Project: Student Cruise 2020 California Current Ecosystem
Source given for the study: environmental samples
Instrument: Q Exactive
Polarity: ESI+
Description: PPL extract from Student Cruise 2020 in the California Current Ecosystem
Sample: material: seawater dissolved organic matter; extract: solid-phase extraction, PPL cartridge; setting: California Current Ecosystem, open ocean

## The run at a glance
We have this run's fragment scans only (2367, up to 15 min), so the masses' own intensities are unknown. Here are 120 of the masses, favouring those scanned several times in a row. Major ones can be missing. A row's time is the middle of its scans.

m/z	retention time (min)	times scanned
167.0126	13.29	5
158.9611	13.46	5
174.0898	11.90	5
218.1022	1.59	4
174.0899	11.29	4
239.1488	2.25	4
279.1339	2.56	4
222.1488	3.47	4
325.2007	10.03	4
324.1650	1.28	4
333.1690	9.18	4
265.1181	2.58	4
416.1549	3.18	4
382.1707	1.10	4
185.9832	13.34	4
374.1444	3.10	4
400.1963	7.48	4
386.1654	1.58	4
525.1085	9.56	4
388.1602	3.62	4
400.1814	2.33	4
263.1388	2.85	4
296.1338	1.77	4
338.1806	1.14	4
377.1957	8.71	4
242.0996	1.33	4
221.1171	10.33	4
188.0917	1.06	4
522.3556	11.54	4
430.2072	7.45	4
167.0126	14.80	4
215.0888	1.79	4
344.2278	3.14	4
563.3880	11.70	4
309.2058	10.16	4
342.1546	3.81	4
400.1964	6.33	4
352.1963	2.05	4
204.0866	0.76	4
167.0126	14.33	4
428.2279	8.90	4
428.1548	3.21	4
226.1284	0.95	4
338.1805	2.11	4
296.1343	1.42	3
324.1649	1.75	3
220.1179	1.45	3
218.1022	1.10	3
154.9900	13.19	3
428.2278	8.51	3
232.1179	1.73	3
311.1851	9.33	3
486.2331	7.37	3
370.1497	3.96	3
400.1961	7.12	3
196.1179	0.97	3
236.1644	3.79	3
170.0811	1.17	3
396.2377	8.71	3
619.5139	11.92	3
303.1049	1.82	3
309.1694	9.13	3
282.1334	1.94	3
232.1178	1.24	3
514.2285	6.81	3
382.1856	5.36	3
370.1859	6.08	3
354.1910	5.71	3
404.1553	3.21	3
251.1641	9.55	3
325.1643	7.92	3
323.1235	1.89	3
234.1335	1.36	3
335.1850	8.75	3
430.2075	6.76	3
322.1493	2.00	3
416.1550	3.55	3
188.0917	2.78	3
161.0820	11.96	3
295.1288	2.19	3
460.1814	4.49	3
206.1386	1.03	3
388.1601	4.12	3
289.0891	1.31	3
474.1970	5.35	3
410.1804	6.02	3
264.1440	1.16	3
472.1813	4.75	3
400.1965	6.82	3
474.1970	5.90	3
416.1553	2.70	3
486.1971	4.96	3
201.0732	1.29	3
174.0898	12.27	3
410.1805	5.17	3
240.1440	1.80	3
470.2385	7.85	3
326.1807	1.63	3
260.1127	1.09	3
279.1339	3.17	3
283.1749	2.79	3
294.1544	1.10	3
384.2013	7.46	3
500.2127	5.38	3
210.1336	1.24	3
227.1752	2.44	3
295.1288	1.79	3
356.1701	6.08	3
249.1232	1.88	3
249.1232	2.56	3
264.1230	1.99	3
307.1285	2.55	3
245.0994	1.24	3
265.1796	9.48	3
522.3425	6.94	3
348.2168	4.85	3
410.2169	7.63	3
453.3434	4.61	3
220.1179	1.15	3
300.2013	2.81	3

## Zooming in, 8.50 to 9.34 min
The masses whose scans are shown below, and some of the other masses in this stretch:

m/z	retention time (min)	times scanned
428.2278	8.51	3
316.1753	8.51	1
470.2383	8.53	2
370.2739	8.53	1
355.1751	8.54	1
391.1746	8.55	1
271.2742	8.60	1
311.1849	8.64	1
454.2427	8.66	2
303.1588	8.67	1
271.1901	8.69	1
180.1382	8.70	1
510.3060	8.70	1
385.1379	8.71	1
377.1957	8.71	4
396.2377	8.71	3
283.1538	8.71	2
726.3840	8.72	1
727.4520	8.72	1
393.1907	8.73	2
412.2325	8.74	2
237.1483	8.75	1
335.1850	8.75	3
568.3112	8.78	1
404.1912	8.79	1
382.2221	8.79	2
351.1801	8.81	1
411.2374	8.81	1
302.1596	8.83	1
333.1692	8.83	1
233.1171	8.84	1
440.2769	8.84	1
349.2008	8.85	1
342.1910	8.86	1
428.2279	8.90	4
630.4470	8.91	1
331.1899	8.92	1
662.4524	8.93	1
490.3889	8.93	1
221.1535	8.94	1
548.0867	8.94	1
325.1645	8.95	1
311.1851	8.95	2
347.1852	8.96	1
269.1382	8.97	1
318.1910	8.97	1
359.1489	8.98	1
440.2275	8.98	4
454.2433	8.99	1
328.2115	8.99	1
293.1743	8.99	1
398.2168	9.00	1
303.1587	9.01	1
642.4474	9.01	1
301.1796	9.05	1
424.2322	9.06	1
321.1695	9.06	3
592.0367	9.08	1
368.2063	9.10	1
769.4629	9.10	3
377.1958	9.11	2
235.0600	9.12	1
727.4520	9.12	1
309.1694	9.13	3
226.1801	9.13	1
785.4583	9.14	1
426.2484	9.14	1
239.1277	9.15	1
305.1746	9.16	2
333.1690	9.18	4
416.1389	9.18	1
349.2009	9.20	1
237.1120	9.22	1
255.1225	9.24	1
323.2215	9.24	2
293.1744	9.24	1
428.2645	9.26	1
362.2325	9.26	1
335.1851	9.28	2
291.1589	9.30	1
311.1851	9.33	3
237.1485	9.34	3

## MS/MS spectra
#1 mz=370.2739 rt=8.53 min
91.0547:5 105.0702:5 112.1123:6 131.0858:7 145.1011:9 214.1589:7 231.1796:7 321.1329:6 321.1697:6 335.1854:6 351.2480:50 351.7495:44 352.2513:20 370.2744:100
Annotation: Fragments with one fitting formula: 145.1011 C11H13+, 131.0858 C10H11+, 112.1123 C7H14N+, 105.0702 C8H9+, 91.0547 C7H7+. No formula scored well. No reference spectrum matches.

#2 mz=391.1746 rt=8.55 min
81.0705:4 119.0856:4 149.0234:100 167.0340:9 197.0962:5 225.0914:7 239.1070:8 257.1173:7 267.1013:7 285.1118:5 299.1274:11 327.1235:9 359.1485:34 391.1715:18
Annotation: Likely formula C21H26O7 ([M+H]+, ion C21H27O7+).
Assigned peaks: m/z 81.0705 C6H9+; m/z 119.0856 C9H11+; m/z 149.0234 C8H5O3+; m/z 167.0340 C8H7O4+; m/z 197.0962 C14H13O+; m/z 225.0914 C15H13O2+; m/z 239.1070 C16H15O2+; m/z 257.1173 C16H17O3+; m/z 285.1118 C17H17O4+; m/z 299.1274 C18H19O4+ (loss of C3H8O3); m/z 327.1235 C19H19O5+; m/z 359.1485 C20H23O6+ (loss of CH4O); m/z 391.1715 C21H27O7+ (precursor)

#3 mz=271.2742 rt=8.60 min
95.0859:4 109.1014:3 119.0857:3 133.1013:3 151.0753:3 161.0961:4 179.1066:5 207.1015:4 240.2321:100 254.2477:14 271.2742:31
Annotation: Likely formula C16H34N2O ([M+H]+, ion C16H35N2O+).
Assigned peaks: m/z 240.2321 C15H30NO+ (loss of CH5N); m/z 254.2477 C16H32NO+ (loss of NH3); m/z 271.2742 C16H35N2O+ (precursor)

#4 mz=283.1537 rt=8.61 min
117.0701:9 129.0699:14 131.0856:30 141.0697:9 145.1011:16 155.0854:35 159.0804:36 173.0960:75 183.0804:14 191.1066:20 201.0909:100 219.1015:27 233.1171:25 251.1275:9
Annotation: Likely formula C15H22O5 ([M+H]+, ion C15H23O5+).
Assigned peaks: m/z 117.0701 C9H9+; m/z 129.0699 C10H9+; m/z 131.0856 C10H11+; m/z 141.0697 C11H9+; m/z 145.1011 C11H13+; m/z 155.0854 C12H11+; m/z 173.0960 C12H13O+; m/z 183.0804 C13H11O+; m/z 191.1066 C12H15O2+ (loss of C3H8O3); m/z 201.0909 C13H13O2+; m/z 219.1015 C13H15O3+; m/z 233.1171 C14H17O3+; m/z 251.1275 C14H19O4+ (loss of CH4O)

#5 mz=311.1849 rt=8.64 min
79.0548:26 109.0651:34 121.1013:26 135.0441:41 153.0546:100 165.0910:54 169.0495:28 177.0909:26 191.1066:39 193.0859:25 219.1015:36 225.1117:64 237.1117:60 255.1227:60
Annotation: Likely formula C17H26O5 ([M+H]+, ion C17H27O5+).
Assigned peaks: m/z 79.0548 C6H7+; m/z 109.0651 C7H9O+; m/z 121.1013 C9H13+; m/z 135.0441 C8H7O2+; m/z 153.0546 C8H9O3+; m/z 165.0910 C10H13O2+; m/z 169.0495 C8H9O4+; m/z 177.0909 C11H13O2+; m/z 191.1066 C12H15O2+; m/z 193.0859 C11H13O3+; m/z 225.1117 C12H17O4+ (loss of C5H10O); m/z 237.1117 C13H17O4+ (loss of C4H10O); m/z 255.1227 C13H19O5+ (loss of C4H8)

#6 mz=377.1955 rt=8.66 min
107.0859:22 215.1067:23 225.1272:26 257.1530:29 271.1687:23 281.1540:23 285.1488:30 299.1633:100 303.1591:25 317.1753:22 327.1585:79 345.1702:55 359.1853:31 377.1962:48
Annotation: Likely formula C21H28O6 ([M+H]+, ion C21H29O6+). Likely class: Prenol lipids.
Assigned peaks: m/z 107.0859 C8H11+; m/z 215.1067 C14H15O2+; m/z 225.1272 C16H17O+; m/z 281.1540 C19H21O2+; m/z 285.1488 C18H21O3+ (loss of C3H8O3); m/z 303.1591 C18H23O4+ (loss of C3H6O2); m/z 317.1753 C19H25O4+ (loss of C2H4O2); m/z 345.1702 C20H25O5+ (loss of CH4O); m/z 359.1853 C21H27O5+ (loss of H2O); m/z 377.1962 C21H29O6+ (precursor)

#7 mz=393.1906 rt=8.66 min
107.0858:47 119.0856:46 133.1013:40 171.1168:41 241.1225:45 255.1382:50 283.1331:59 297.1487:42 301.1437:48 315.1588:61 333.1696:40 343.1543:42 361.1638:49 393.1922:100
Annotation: Composition C21H29O7+; not identified further. A better scan would help confirm this.
Assigned peaks: m/z 107.0858 C8H11+; m/z 119.0856 C9H11+; m/z 133.1013 C10H13+; m/z 171.1168 C13H15+; m/z 241.1225 C16H17O2+; m/z 255.1382 C17H19O2+; m/z 283.1331 C18H19O3+; m/z 297.1487 C19H21O3+; m/z 301.1437 C18H21O4+ (loss of C3H8O3); m/z 315.1588 C19H23O4+ (loss of C2H6O3); m/z 333.1696 C19H25O5+ (loss of C2H4O2); m/z 343.1543 C20H23O5+; m/z 393.1922 C21H29O7+ (precursor)

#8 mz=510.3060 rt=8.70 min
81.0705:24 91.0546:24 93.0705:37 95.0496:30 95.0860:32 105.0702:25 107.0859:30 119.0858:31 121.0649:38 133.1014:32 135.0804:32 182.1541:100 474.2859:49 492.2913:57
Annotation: Composition C27H44NO8+; not identified further.
Assigned peaks: m/z 81.0705 C6H9+; m/z 91.0546 C7H7+; m/z 93.0705 C7H9+; m/z 95.0496 C6H7O+; m/z 95.0860 C7H11+; m/z 105.0702 C8H9+; m/z 107.0859 C8H11+; m/z 119.0858 C9H11+; m/z 121.0649 C8H9O+; m/z 133.1014 C10H13+; m/z 135.0804 C9H11O+; m/z 182.1541 C11H20NO+; m/z 474.2859 C27H40NO6+ (loss of 2 H2O)

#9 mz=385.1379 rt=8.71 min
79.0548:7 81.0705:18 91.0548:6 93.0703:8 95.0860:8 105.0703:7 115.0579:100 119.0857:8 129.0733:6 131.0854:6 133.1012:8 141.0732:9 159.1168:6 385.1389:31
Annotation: Fragments with one fitting formula: 159.1168 C12H15+, 133.1012 C10H13+, 131.0854 C10H11+, 119.0857 C9H11+, 105.0703 C8H9+, 95.0860 C7H11+, 93.0703 C7H9+, 91.0548 C7H7+, 81.0705 C6H9+, 79.0548 C6H7+. No formula scored well. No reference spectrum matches.

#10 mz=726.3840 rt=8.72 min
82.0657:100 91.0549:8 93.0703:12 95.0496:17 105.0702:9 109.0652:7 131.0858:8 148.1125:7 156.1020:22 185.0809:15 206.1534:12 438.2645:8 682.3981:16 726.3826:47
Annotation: Formula candidates: C40H56NO11+ 0.52. If right, neutral C40H55NO11, [M+H]+. If C40H56NO11+: fragments: 682.3981 C39H56NO9+, 438.2645 C27H36NO4+, 185.0809 C9H13O4+, 156.1020 C8H14NO2+, 148.1125 C10H14N+, 131.0858 C10H11+, 109.0652 C7H9O+, 105.0702 C8H9+, 95.0496 C6H7O+, 93.0703 C7H9+, 91.0549 C7H7+, 82.0657 C5H8N+. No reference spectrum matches.

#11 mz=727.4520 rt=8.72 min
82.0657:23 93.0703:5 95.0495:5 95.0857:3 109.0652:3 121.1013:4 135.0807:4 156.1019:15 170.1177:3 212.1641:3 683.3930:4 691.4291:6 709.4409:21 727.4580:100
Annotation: Fragments with one fitting formula: 170.1177 C9H16NO2+, 156.1019 C8H14NO2+, 135.0807 C9H11O+, 121.1013 C9H13+, 109.0652 C7H9O+, 95.0857 C7H11+, 95.0495 C6H7O+, 93.0703 C7H9+, 82.0657 C5H8N+. No formula scored well. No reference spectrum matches.

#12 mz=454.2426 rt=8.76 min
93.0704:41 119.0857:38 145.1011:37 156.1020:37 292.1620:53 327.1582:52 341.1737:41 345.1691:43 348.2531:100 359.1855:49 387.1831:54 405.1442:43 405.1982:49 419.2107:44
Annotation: Composition C23H36NO8+; not identified further.

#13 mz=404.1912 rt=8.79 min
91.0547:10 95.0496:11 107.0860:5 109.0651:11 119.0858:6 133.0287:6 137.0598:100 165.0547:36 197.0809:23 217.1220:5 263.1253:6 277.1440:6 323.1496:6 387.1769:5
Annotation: Ion formula probably C18H30NO9+.
Assigned peaks: m/z 91.0547 C7H7+; m/z 95.0496 C6H7O+; m/z 107.0860 C8H11+; m/z 109.0651 C7H9O+; m/z 119.0858 C9H11+; m/z 133.0287 C8H5O2+; m/z 137.0598 C8H9O2+; m/z 165.0547 C9H9O3+; m/z 197.0809 C10H13O4+; m/z 217.1220 C14H17O2+; m/z 277.1440 C16H21O4+; m/z 323.1496 C17H23O6+

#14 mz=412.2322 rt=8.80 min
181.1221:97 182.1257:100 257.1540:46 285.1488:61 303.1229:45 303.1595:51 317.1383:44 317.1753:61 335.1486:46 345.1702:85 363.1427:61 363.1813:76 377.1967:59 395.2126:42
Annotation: Likely formula C21H30O7 ([M+NH4]+, ion C21H34NO7+).
Assigned peaks: m/z 181.1221 C11H17O2+; m/z 285.1488 C18H21O3+; m/z 303.1595 C18H23O4+; m/z 317.1383 C18H21O5+; m/z 317.1753 C19H25O4+; m/z 335.1486 C18H23O6+; m/z 345.1702 C20H25O5+; m/z 363.1813 C20H27O6+; m/z 377.1967 C21H29O6+ (loss of H2O + NH3)

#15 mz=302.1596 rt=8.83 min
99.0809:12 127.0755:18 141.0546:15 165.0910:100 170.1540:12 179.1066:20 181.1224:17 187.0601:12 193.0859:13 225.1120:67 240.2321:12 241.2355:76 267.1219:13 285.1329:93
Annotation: Likely formula C14H20O6 ([M+NH4]+, ion C14H24NO6+).
Assigned peaks: m/z 99.0809 C6H11O+; m/z 127.0755 C7H11O2+; m/z 141.0546 C7H9O3+; m/z 165.0910 C10H13O2+; m/z 170.1540 C10H20NO+; m/z 179.1066 C11H15O2+; m/z 181.1224 C11H17O2+; m/z 187.0601 C8H11O5+; m/z 193.0859 C11H13O3+; m/z 225.1120 C12H17O4+ (loss of C2H7NO2); m/z 285.1329 C14H21O6+ (loss of NH3)

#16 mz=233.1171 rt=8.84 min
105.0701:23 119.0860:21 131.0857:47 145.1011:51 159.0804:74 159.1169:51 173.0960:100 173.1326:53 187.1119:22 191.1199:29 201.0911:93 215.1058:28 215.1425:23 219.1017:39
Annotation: Composition C14H17O3+; not identified further.
Assigned peaks: m/z 105.0701 C8H9+; m/z 119.0860 C9H11+; m/z 131.0857 C10H11+; m/z 145.1011 C11H13+ (loss of C3H4O3); m/z 159.0804 C11H11O+ (loss of C3H6O2); m/z 159.1169 C12H15+ (loss of C2H2O3); m/z 173.0960 C12H13O+ (loss of C2H4O2); m/z 187.1119 C13H15O+ (loss of CH2O2); m/z 201.0911 C13H13O2+ (loss of CH4O); m/z 219.1017 C13H15O3+ (loss of CH2)

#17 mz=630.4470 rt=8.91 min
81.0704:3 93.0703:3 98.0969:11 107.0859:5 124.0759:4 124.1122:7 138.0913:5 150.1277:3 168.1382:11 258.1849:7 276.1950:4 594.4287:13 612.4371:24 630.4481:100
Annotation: Likely formula C36H59N3O6 ([M+H]+, ion C36H60N3O6+).
Assigned peaks: m/z 81.0704 C6H9+; m/z 93.0703 C7H9+; m/z 98.0969 C6H12N+; m/z 107.0859 C8H11+; m/z 124.0759 C7H10NO+; m/z 124.1122 C8H14N+; m/z 138.0913 C8H12NO+; m/z 150.1277 C10H16N+; m/z 168.1382 C10H18NO+; m/z 258.1849 C17H24NO+; m/z 594.4287 C36H56N3O4+ (loss of 2 H2O); m/z 612.4371 C36H58N3O5+ (loss of H2O); m/z 630.4481 C36H60N3O6+ (precursor)

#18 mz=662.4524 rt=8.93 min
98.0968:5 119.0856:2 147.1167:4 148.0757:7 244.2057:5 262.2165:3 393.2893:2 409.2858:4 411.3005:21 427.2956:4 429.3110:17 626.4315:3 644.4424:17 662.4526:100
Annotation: Ion formula probably C40H60N3O5+.
Assigned peaks: m/z 98.0968 C6H12N+; m/z 119.0856 C9H11+; m/z 147.1167 C11H15+; m/z 148.0757 C9H10NO+; m/z 244.2057 C17H26N+; m/z 262.2165 C17H28NO+; m/z 393.2893 C23H39NO4+•; m/z 409.2858 C26H37N2O2+; m/z 411.3005 C26H39N2O2+; m/z 427.2956 C26H39N2O3+; m/z 429.3110 C26H41N2O3+; m/z 626.4315 C40H56N3O3+ (loss of 2 H2O); m/z 644.4424 C40H58N3O4+ (loss of H2O); m/z 662.4526 C40H60N3O5+ (precursor)

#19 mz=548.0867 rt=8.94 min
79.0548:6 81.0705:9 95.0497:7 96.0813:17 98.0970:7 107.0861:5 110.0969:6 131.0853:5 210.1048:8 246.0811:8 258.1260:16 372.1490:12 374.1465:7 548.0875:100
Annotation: Fragments with one fitting formula: 131.0853 C10H11+, 110.0969 C7H12N+, 107.0861 C8H11+, 98.0970 C6H12N+, 96.0813 C6H10N+, 95.0497 C6H7O+, 81.0705 C6H9+, 79.0548 C6H7+. No formula scored well. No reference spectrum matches.

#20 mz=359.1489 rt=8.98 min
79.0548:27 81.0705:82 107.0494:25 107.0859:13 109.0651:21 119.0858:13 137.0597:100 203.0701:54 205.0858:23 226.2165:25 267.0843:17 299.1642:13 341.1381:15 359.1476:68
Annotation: Composition C20H23O6+; not identified further.
Assigned peaks: m/z 79.0548 C6H7+; m/z 81.0705 C6H9+; m/z 107.0494 C7H7O+; m/z 107.0859 C8H11+; m/z 109.0651 C7H9O+; m/z 119.0858 C9H11+; m/z 137.0597 C8H9O2+; m/z 203.0701 C12H11O3+; m/z 205.0858 C12H13O3+; m/z 341.1381 C20H21O5+ (loss of H2O); m/z 359.1476 C20H23O6+ (precursor)

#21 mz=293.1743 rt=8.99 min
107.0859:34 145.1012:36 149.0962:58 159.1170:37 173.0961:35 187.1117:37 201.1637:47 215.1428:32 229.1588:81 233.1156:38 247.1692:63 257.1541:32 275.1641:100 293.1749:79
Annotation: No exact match. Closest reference: parthenolide, C=C1C(=O)OC2C1CCC(C)=CCCC1(C)OC21 ([M+H]+ 249.1485), shifted by +44.0262 (+C2H4O). 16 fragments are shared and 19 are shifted. Formula C17H24O4, [M+H]+. The formula is firmer than the structure.
Assigned peaks: m/z 107.0859 C8H11+; m/z 145.1012 C11H13+; m/z 149.0962 C10H13O+; m/z 159.1170 C12H15+; m/z 173.0961 C12H13O+; m/z 187.1117 C13H15O+; m/z 215.1428 C15H19O+ (loss of C2H6O3); m/z 229.1588 C16H21O+ (loss of CH2O2 + H2O); m/z 247.1692 C16H23O2+ (loss of CH2O2); m/z 257.1541 C17H21O2+ (loss of 2 H2O); m/z 275.1641 C17H23O3+ (loss of H2O); m/z 293.1749 C17H25O4+ (precursor)

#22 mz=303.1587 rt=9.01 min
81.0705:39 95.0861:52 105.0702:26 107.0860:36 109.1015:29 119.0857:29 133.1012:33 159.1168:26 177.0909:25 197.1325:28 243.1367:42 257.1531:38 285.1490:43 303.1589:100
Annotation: Composition C18H23O4+; not identified further. A better scan would help confirm this.
Assigned peaks: m/z 81.0705 C6H9+; m/z 95.0861 C7H11+; m/z 105.0702 C8H9+; m/z 107.0860 C8H11+; m/z 109.1015 C8H13+; m/z 119.0857 C9H11+; m/z 133.1012 C10H13+; m/z 159.1168 C12H15+; m/z 177.0909 C11H13O2+; m/z 197.1325 C15H17+; m/z 285.1490 C18H21O3+ (loss of H2O); m/z 303.1589 C18H23O4+ (precursor)

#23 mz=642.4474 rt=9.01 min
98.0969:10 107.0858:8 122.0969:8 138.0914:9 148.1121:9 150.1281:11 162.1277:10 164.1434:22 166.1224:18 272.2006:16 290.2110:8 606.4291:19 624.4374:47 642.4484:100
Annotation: Ion formula probably C37H60N3O6+.
Assigned peaks: m/z 98.0969 C6H12N+; m/z 107.0858 C8H11+; m/z 122.0969 C8H12N+; m/z 138.0914 C8H12NO+; m/z 148.1121 C10H14N+; m/z 150.1281 C10H16N+; m/z 162.1277 C11H16N+; m/z 164.1434 C11H18N+; m/z 166.1224 C10H16NO+; m/z 272.2006 C18H26NO+; m/z 606.4291 C37H56N3O4+ (loss of 2 H2O); m/z 624.4374 C37H58N3O5+ (loss of H2O); m/z 642.4484 C37H60N3O6+ (precursor)

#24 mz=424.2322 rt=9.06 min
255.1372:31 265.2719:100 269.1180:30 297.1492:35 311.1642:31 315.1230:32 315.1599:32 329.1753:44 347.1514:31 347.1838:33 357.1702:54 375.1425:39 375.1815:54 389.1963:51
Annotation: Likely formula C22H30O7 ([M+NH4]+, ion C22H34NO7+).
Assigned peaks: m/z 297.1492 C19H21O3+; m/z 311.1642 C20H23O3+; m/z 315.1599 C19H23O4+; m/z 329.1753 C20H25O4+; m/z 357.1702 C21H25O5+; m/z 375.1815 C21H27O6+; m/z 389.1963 C22H29O6+ (loss of H2O + NH3)

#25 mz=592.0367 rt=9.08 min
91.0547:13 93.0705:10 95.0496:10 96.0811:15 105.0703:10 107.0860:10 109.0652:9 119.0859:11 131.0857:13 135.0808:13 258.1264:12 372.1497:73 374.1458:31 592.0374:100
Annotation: Fragments with one fitting formula: 135.0808 C9H11O+, 131.0857 C10H11+, 119.0859 C9H11+, 109.0652 C7H9O+, 107.0860 C8H11+, 105.0703 C8H9+, 96.0811 C6H10N+, 95.0496 C6H7O+, 93.0705 C7H9+, 91.0547 C7H7+. Commonly read as 91.0547 (benzyl or tropylium), though other structures fit. No formula scored well. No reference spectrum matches.

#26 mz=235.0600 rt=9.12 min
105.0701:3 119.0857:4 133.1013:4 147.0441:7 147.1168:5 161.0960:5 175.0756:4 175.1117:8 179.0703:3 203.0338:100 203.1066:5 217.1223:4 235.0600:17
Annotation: Likely formula C12H10O5 ([M+H]+, ion C12H11O5+).
Assigned peaks: m/z 119.0857 C9H11+; m/z 147.0441 C9H7O2+ (loss of C3H4O3); m/z 203.0338 C11H7O4+ (loss of CH4O); m/z 235.0600 C12H11O5+ (precursor)

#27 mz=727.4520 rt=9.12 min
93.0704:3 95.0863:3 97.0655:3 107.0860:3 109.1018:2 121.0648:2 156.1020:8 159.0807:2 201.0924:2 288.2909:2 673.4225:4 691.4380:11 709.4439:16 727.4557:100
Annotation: Likely formula C41H62N2O9 ([M+H]+, ion C41H63N2O9+). A better scan would help confirm this.
Assigned peaks: m/z 93.0704 C7H9+; m/z 95.0863 C7H11+; m/z 97.0655 C6H9O+; m/z 107.0860 C8H11+; m/z 109.1018 C8H13+; m/z 121.0648 C8H9O+; m/z 156.1020 C8H14NO2+; m/z 159.0807 C11H11O+; m/z 201.0924 C13H13O2+; m/z 288.2909 C17H38NO2+; m/z 673.4225 C41H57N2O6+ (loss of 3 H2O); m/z 709.4439 C41H61N2O8+ (loss of H2O); m/z 727.4557 C41H63N2O9+ (precursor)

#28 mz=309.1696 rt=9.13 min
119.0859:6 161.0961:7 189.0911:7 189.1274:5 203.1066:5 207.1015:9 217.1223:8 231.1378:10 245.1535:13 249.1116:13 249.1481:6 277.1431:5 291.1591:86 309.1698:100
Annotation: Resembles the [M+H]+ spectrum of 14-Hydroxy-Parthenolide (C=C1C(=O)OC2C1CCC(CO)=CCCC1(C)OC21, m/z 265.1434); the precursor differs by +C2H4O. (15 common, 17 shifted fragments) Ion C17H25O5+, neutral C17H24O5. Treat the relationship as a lead only.
Assigned peaks: m/z 119.0859 C9H11+; m/z 161.0961 C11H13O+; m/z 189.0911 C12H13O2+; m/z 189.1274 C13H17O+; m/z 203.1066 C13H15O2+; m/z 207.1015 C12H15O3+; m/z 217.1223 C14H17O2+ (loss of C3H8O3); m/z 231.1378 C15H19O2+ (loss of C2H6O3); m/z 245.1535 C16H21O2+ (loss of CH2O2 + H2O); m/z 249.1481 C15H21O3+ (loss of C2H4O2); m/z 291.1591 C17H23O4+ (loss of H2O); m/z 309.1698 C17H25O5+ (precursor)

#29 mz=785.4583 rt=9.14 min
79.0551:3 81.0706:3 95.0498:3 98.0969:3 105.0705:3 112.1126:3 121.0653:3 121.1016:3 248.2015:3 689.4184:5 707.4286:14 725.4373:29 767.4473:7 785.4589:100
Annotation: Losses from the precursor: C2H4O2 to 725.4373. Fragments with one fitting formula: 121.1016 C9H13+, 121.0653 C8H9O+, 112.1126 C7H14N+, 105.0705 C8H9+, 98.0969 C6H12N+, 95.0498 C6H7O+, 81.0706 C6H9+. No formula scored well. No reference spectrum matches.

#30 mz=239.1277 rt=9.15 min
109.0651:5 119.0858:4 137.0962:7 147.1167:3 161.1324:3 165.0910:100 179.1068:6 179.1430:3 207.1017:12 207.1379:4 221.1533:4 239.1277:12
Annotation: Likely formula C13H18O4 ([M+H]+, ion C13H19O4+).
Assigned peaks: m/z 109.0651 C7H9O+; m/z 119.0858 C9H11+; m/z 137.0962 C9H13O+; m/z 165.0910 C10H13O2+ (loss of C3H6O2); m/z 179.1068 C11H15O2+ (loss of C2H4O2); m/z 207.1017 C12H15O3+ (loss of CH4O); m/z 239.1277 C13H19O4+ (precursor)

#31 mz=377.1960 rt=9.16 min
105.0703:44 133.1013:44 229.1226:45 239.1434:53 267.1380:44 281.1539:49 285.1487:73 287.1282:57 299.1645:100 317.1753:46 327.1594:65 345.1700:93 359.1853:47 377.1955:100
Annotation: Composition C21H29O6+; not identified further. Likely class: Prenol lipids.
Assigned peaks: m/z 105.0703 C8H9+; m/z 133.1013 C10H13+; m/z 229.1226 C15H17O2+; m/z 239.1434 C17H19O+; m/z 267.1380 C18H19O2+; m/z 281.1539 C19H21O2+; m/z 285.1487 C18H21O3+ (loss of C3H8O3); m/z 287.1282 C17H19O4+ (loss of C4H10O2); m/z 299.1645 C19H23O3+ (loss of C2H6O3); m/z 317.1753 C19H25O4+ (loss of C2H4O2); m/z 327.1594 C20H23O4+; m/z 345.1700 C20H25O5+ (loss of CH4O); m/z 359.1853 C21H27O5+ (loss of H2O); m/z 377.1955 C21H29O6+ (precursor)

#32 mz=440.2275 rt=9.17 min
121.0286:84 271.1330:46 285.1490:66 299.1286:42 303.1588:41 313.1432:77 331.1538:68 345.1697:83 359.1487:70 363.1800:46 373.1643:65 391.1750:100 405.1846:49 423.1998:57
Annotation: Composition C22H34NO8+; not identified further.
Assigned peaks: m/z 121.0286 C7H5O2+; m/z 303.1588 C18H23O4+; m/z 313.1432 C19H21O4+; m/z 331.1538 C19H23O5+; m/z 345.1697 C20H25O5+; m/z 359.1487 C20H23O6+; m/z 363.1800 C20H27O6+ (loss of C2H7NO2); m/z 373.1643 C21H25O6+; m/z 391.1750 C21H27O7+

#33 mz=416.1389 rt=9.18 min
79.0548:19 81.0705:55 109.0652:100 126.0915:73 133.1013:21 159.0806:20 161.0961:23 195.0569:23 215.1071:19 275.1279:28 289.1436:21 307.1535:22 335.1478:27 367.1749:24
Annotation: Ion formula probably C20H28Cl2NO4+. A better scan would help confirm this.
Assigned peaks: m/z 79.0548 C6H7+; m/z 81.0705 C6H9+; m/z 109.0652 C7H9O+; m/z 126.0915 C7H12NO+; m/z 133.1013 C10H13+; m/z 159.0806 C11H11O+; m/z 161.0961 C11H13O+; m/z 195.0569 C11H12ClO+; m/z 215.1071 C14H15O2+; m/z 275.1279 C16H19O4+; m/z 289.1436 C17H21O4+

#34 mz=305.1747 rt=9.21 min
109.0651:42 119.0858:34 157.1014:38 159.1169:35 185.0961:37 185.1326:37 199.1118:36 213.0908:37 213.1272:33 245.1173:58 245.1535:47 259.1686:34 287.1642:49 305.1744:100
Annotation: Composition C18H25O4+; not identified further.
Assigned peaks: m/z 109.0651 C7H9O+; m/z 119.0858 C9H11+; m/z 157.1014 C12H13+; m/z 159.1169 C12H15+; m/z 185.0961 C13H13O+; m/z 185.1326 C14H17+; m/z 199.1118 C14H15O+; m/z 213.1272 C15H17O+ (loss of C3H8O3); m/z 245.1173 C15H17O3+ (loss of C3H8O); m/z 245.1535 C16H21O2+ (loss of C2H4O2); m/z 287.1642 C18H23O3+ (loss of H2O); m/z 305.1744 C18H25O4+ (precursor)

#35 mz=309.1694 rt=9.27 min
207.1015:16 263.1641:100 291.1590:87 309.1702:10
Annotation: Level 3: related to the [M+H]+ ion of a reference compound, CC(C(=O)O)=C1CCC2(C)CCC(O)C(C)C2C1=O, with +C2H2O (+42.0106 Da). (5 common, 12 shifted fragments) That gives C17H24O5 ([M+H]+). Treat the relationship as a lead only.
Assigned peaks: m/z 263.1641 C16H23O3+ (loss of CH2O2); m/z 291.1590 C17H23O4+ (loss of H2O); m/z 309.1702 C17H25O5+ (precursor)

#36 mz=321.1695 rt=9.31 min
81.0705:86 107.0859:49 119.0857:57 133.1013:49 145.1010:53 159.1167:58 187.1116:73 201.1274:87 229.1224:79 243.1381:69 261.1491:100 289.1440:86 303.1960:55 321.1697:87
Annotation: Composition C18H25O5+; not identified further.
Assigned peaks: m/z 81.0705 C6H9+; m/z 107.0859 C8H11+; m/z 119.0857 C9H11+; m/z 133.1013 C10H13+; m/z 145.1010 C11H13+; m/z 159.1167 C12H15+; m/z 187.1116 C13H15O+; m/z 201.1274 C14H17O+; m/z 229.1224 C15H17O2+ (loss of C3H8O3); m/z 243.1381 C16H19O2+ (loss of C2H6O3); m/z 261.1491 C16H21O3+ (loss of C2H4O2); m/z 289.1440 C17H21O4+ (loss of CH4O); m/z 321.1697 C18H25O5+ (precursor)

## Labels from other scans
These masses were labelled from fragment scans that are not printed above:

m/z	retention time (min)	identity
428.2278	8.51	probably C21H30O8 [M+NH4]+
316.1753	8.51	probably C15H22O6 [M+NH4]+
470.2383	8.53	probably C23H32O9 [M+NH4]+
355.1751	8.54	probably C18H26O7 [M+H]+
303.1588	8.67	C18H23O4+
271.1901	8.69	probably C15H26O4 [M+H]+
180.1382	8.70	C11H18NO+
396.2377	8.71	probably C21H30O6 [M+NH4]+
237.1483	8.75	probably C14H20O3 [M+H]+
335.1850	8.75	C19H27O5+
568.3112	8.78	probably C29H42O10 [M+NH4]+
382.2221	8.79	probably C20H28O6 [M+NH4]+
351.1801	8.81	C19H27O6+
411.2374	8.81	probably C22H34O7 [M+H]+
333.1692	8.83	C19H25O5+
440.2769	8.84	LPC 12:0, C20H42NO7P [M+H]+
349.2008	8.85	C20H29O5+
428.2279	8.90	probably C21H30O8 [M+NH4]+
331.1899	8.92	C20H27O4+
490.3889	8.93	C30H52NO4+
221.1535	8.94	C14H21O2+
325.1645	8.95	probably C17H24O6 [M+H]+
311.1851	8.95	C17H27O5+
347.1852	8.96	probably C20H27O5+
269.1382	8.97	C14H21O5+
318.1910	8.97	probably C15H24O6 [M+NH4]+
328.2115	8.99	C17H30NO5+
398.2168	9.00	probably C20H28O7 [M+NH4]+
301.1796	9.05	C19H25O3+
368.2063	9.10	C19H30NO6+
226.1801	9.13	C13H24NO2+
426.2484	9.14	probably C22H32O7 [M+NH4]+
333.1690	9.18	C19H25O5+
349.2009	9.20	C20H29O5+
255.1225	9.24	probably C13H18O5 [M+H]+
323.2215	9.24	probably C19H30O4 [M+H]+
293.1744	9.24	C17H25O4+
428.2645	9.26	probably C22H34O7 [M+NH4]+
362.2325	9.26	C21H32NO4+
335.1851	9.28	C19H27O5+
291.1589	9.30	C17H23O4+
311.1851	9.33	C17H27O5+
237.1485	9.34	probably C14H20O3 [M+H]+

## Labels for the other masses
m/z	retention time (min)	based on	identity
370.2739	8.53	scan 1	unknown
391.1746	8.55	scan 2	probably C21H26O7 [M+H]+
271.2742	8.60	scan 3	probably C16H34N2O [M+H]+
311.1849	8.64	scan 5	probably C17H26O5 [M+H]+
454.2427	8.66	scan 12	probably C23H36NO8+
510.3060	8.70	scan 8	C27H44NO8+
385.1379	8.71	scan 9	unknown
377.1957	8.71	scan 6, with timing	probably [M+H-H2O]+ of the molecule that gives 412.2325 (C21H30O7)
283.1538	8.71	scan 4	probably C15H22O5 [M+H]+
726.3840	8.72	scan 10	unknown
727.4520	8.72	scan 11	unknown
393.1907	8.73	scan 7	probably C21H29O7+
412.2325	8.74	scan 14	probably C21H30O7 [M+NH4]+
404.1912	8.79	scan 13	tentatively C18H30NO9+
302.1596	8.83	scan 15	probably C14H20O6 [M+NH4]+
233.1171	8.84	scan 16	C14H17O3+
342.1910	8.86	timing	probably [M+NH4]+ of the molecule that gives 325.1645 (C17H24O6)
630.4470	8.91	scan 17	probably C36H59N3O6 [M+H]+
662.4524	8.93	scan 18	tentatively C40H60N3O5+
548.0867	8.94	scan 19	unknown
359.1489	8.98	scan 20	C20H23O6+
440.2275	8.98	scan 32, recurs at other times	C22H34NO8+ (perhaps background, or a peak's tail)
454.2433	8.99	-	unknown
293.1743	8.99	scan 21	probably C17H24O4 [M+H]+
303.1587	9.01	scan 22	probably C18H23O4+
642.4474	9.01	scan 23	tentatively C37H60N3O6+
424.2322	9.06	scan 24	probably C22H30O7 [M+NH4]+
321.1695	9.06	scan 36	C18H25O5+
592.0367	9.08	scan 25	unknown
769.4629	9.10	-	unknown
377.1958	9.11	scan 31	C21H29O6+
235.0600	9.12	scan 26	probably C12H10O5 [M+H]+
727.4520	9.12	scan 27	probably C41H62N2O9 [M+H]+
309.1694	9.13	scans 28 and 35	probably C17H24O5 [M+H]+
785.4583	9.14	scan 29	unknown
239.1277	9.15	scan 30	probably C13H18O4 [M+H]+
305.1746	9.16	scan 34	C18H25O4+
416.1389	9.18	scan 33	tentatively C20H28Cl2NO4+
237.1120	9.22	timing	probably [M+H-H2O]+ of the molecule that gives 255.1225 (C13H18O5)

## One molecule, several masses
- At 8.74 min, 2 masses probably come from one molecule, C21H30O7: 412.2325 [M+NH4]+ and 377.1957 [M+H-H2O]+.
- At 8.95 min, 2 masses probably come from one molecule, C17H24O6: 325.1645 [M+H]+ and 342.1910 [M+NH4]+.
- At 9.24 min, 2 masses probably come from one molecule, C13H18O5: 255.1225 [M+H]+ and 237.1120 [M+H-H2O]+.